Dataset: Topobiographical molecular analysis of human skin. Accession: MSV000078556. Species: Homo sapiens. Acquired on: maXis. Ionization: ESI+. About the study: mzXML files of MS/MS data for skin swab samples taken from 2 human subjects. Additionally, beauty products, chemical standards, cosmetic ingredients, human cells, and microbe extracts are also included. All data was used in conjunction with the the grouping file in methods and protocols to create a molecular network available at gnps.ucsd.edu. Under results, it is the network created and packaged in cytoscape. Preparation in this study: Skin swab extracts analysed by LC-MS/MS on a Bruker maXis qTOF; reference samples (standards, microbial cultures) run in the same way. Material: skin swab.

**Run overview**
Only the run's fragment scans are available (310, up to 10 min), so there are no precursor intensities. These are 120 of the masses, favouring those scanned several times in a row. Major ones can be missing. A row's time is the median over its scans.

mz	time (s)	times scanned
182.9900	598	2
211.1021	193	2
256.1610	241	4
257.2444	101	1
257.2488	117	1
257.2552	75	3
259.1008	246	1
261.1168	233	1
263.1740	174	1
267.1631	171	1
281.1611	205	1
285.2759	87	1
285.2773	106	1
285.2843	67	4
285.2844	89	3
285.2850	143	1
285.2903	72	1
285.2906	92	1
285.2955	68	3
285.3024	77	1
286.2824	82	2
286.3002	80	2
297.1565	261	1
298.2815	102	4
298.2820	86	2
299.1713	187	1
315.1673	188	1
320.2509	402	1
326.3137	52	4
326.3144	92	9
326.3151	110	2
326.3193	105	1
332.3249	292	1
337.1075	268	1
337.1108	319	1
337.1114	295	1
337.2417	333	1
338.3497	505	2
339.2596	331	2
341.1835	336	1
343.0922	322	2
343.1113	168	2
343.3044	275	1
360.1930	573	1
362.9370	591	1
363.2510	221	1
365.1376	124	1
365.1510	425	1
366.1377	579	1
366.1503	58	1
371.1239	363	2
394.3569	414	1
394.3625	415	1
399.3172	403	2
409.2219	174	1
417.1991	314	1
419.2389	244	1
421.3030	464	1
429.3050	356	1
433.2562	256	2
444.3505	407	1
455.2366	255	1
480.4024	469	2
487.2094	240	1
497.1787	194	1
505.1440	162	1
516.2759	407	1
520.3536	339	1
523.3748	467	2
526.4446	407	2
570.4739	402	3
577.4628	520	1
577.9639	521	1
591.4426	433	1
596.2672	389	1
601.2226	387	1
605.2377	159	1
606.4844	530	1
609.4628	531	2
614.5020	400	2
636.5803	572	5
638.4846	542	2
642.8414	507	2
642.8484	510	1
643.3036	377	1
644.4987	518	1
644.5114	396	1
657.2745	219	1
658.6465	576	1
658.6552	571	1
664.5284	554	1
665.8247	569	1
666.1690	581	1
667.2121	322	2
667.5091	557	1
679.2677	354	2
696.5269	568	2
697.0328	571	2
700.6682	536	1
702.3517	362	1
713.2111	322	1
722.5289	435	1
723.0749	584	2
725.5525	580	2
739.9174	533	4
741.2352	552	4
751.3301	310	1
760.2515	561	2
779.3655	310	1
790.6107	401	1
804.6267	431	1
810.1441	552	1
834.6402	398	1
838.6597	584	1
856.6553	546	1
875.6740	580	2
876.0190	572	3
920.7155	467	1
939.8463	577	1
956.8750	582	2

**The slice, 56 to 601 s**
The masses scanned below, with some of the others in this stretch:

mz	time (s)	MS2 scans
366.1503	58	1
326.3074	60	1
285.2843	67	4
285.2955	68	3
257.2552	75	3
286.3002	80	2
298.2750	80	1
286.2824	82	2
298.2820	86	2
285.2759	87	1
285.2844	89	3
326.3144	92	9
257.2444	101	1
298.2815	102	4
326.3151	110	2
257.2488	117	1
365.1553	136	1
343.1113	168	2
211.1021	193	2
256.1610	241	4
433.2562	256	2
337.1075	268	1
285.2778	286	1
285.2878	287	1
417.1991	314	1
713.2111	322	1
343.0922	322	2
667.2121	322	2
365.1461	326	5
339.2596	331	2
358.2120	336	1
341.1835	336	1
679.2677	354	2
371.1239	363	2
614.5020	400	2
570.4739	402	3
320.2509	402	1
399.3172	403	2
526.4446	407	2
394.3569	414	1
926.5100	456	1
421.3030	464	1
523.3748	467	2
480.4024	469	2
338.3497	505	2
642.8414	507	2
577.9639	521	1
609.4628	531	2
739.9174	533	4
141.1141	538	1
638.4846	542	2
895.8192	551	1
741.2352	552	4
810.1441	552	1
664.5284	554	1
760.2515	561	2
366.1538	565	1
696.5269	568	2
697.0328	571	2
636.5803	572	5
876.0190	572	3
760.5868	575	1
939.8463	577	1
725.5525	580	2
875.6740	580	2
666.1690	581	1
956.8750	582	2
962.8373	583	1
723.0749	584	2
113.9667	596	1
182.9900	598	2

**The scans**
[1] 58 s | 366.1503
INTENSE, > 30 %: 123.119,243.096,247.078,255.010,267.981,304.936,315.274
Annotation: Best ion formula, uncertain: C16H25NNaO7+. Another ion of the same compound would help confirm this.

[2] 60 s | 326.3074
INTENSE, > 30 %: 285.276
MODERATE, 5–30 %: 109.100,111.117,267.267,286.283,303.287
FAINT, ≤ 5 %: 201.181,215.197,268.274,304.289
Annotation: Best ion formula, uncertain: C20H40NO2+. Confidence 0.69.
Peak assignments:
- m/z 109.100 C8H13+
- m/z 111.117 C8H15+
- m/z 215.197 C13H27O2+
- m/z 267.267 C18H35O+ (C2H5NO lost)
- m/z 285.276 C18H37O2+ (C2H3N lost)

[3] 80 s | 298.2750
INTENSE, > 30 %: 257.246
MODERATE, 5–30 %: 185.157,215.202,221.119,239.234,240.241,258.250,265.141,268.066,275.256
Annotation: Best ion formula, uncertain: C18H36NO2+. This scan alone may not settle the call. Confidence 0.77.
Peak assignments:
- m/z 239.234 C16H31O+ (C2H5NO lost)
- m/z 257.246 C16H33O2+ (C2H3N lost)

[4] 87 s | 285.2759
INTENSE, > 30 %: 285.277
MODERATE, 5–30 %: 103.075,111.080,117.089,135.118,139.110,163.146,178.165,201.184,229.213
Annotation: Best ion formula, uncertain: C18H37O2+.

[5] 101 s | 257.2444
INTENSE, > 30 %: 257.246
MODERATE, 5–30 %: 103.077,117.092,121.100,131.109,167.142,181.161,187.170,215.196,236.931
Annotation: Best ion formula, uncertain: C16H33O2+.

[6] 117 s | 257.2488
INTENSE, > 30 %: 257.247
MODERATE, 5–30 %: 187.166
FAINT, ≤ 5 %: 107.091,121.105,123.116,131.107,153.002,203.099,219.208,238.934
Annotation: Best ion formula, uncertain: C16H33O2+. This scan alone may not settle the call.

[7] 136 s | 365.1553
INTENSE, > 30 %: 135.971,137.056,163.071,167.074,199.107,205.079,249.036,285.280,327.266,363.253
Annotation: Best ion formula, uncertain: C14H30KO8+. Another ion of the same compound would help confirm this.

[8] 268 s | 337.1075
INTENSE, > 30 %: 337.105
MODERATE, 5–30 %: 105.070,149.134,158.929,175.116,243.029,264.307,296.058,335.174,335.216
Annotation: Best ion formula, uncertain: C18H18NaO5+. Another ion of the same compound would help confirm this.

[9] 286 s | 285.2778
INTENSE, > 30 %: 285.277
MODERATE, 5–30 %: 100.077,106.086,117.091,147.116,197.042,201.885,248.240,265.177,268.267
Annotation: Best ion formula, uncertain: C18H37O2+. This scan alone may not settle the call.

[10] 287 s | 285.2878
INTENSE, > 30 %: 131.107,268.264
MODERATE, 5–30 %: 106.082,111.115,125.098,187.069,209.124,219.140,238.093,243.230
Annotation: Best ion formula, uncertain: C17H37N2O+. This scan alone may not settle the call. Much of the strong signal is not assigned to this ion.

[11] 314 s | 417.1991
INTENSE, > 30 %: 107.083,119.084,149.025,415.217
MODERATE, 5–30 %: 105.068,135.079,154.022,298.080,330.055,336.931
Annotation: Best ion formula, uncertain: C25H30NaO4+. Another ion of the same compound would help confirm this.

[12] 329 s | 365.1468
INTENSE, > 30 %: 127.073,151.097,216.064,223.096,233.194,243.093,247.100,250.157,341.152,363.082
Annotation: Best ion formula, uncertain: C19H22N2NaO4+. Another ion of the same compound would help confirm this. Confidence 0.80.
Peak assignments:
- m/z 151.097 C6H15O4+
- m/z 223.096 C12H15O4+
- m/z 243.093 C17H11N2+

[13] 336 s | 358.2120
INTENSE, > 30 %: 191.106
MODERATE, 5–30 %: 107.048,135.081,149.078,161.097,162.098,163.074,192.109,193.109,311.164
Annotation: Best ion formula, uncertain: C20H28N3O3+. Confidence 0.62.
Peak assignments:
- m/z 107.048 C7H7O+
- m/z 135.081 C9H11O+
- m/z 161.097 C11H13O+
- m/z 163.074 C10H11O2+
- m/z 191.106 C12H15O2+

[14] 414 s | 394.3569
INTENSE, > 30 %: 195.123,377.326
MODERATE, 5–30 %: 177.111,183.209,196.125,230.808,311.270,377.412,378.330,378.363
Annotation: Ion C21H48NO5+, likely [M+NH4]+ of C21H44O5; structure open. Confidence 0.76.
Candidates for C21H44O5 [M+NH4]+, with the chance of each:
- 2-[2-[2-(2-tridecoxyethoxy)ethoxy]ethoxy]ethanol, CCCCCCCCCCCCCOCCOCCOCCOCCO 10%
- none of these 90%
Peak assignments:
- m/z 183.209 C13H27+
- m/z 195.123 C8H19O5+
- m/z 377.326 C21H45O5+ (NH3 lost)

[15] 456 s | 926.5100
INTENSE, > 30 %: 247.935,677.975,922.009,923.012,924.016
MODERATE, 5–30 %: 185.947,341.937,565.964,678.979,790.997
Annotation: Best ion formula, uncertain: C47H76NO17+. This scan alone may not settle the call. Much of the strong signal is not assigned to this ion.

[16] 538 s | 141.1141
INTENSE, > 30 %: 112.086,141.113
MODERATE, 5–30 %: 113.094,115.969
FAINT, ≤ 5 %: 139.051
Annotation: Ion C6H13N4+, likely [M+H]+ of C6H12N4; structure open. Confidence 0.89.
Candidates for C6H12N4 [M+H]+, with the chance of each:
- Methenamine, C1N2CN3CN1CN(C2)C3 49%
- 1,3,5-triazatricyclo[3.3.1.03,7]nonan-7-amine, NC12CN3CN(CN1C3)C2 6%
- none of these 45%
Peak assignments:
- m/z 112.086 C5H10N3+ (CH3N lost)
- m/z 141.113 precursor

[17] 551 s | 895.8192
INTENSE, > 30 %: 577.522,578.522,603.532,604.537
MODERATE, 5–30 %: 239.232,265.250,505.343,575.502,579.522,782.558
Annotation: Best ion formula, uncertain: C59H107O5+. This scan alone may not settle the call. Confidence 0.72.
Peak assignments:
- m/z 265.250 C18H33O+
- m/z 575.502 C37H67O4+
- m/z 577.522 C37H69O4+
- m/z 603.532 C39H71O4+

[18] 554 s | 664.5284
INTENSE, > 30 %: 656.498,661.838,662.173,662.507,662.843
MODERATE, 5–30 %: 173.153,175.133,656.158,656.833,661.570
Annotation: Best ion formula, uncertain: C36H74NO9+. This scan alone may not settle the call.

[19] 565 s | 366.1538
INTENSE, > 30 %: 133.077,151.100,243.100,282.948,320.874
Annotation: Best ion formula, uncertain: C16H25NNaO7+. Another ion of the same compound would help confirm this. Confidence 0.62.

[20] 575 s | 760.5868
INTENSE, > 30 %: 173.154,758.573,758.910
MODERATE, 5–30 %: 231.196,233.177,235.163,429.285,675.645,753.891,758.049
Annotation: Best ion formula, uncertain: C42H83NO8P+.

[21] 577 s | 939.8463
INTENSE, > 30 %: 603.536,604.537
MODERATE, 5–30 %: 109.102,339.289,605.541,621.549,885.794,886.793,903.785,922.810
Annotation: Best ion formula, uncertain: C61H111O6+.
Peak assignments:
- m/z 109.102 C8H13+
- m/z 339.289 C21H39O3+
- m/z 603.536 C39H71O4+
- m/z 621.549 C39H73O5+
- m/z 885.794 C61H105O3+ (3 H2O lost)

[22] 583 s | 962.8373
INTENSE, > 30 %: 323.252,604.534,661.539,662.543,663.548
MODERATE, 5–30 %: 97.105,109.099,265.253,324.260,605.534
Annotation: Best ion formula, uncertain: C59H112NO8+. Confidence 0.60.
Peak assignments:
- m/z 109.099 C8H13+
- m/z 265.253 C18H33O+
- m/z 605.534 C35H73O7+
- m/z 661.539 C41H73O6+
- m/z 663.548 C41H75O6+

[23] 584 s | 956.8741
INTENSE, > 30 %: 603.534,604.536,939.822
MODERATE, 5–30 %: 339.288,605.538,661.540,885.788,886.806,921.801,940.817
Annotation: Best ion formula, uncertain: C61H114NO6+.
Peak assignments:
- m/z 339.288 C21H39O3+
- m/z 603.534 C39H71O4+
- m/z 661.540 C41H73O6+
- m/z 885.788 C57H105O6+ (C4H9N lost)
- m/z 940.817 C60H110NO6+ (CH4 lost)

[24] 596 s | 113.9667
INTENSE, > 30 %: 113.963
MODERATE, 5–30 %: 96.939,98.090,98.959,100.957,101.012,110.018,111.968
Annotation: Reads as inorganic or metal-containing ion. Confidence 0.80.

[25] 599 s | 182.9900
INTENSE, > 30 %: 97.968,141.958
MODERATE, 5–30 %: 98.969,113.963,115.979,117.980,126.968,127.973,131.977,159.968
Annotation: Reads as inorganic or metal-containing ion. Confidence 0.80.

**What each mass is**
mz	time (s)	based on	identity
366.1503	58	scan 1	tentatively C16H25NNaO7+
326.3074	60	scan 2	tentatively C20H40NO2+
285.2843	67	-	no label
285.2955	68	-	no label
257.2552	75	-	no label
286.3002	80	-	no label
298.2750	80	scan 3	tentatively C18H36NO2+
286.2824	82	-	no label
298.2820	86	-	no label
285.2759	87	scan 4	tentatively C18H37O2+
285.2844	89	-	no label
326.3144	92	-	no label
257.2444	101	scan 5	tentatively C16H33O2+
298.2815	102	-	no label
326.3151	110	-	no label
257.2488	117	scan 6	tentatively C16H33O2+
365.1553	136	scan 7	tentatively C14H30KO8+
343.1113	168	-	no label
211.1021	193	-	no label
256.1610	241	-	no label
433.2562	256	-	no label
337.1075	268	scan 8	tentatively C18H18NaO5+
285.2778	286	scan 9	tentatively C18H37O2+
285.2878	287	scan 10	tentatively C17H37N2O+ (the spectrum may be mixed)
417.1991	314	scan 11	tentatively C25H30NaO4+
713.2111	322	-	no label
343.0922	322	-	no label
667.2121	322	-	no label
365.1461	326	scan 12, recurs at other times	tentatively C19H22N2NaO4+ (perhaps background, or a peak's tail)
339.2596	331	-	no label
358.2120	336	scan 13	tentatively C20H28N3O3+
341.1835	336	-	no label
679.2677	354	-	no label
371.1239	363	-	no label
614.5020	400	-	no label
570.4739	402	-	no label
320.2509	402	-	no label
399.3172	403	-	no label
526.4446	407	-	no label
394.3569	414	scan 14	probably C21H44O5 [M+NH4]+
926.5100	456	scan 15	tentatively C47H76NO17+ (the spectrum may be mixed)
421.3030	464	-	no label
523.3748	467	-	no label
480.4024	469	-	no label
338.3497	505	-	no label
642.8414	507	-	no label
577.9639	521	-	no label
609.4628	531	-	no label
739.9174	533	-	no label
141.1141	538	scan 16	probably C6H12N4 [M+H]+
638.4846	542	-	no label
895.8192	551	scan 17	tentatively C59H107O5+
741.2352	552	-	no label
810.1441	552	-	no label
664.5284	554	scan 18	tentatively C36H74NO9+
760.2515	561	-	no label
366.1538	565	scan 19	tentatively C16H25NNaO7+
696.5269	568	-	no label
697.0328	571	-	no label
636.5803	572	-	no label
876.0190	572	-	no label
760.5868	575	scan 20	tentatively C42H83NO8P+
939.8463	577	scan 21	tentatively C61H111O6+
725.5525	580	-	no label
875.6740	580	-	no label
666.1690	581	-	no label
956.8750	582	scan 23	tentatively C61H114NO6+
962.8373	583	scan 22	tentatively C59H112NO8+
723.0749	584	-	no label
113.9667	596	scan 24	probably an inorganic or metal-containing ion
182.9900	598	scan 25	probably an inorganic or metal-containing ion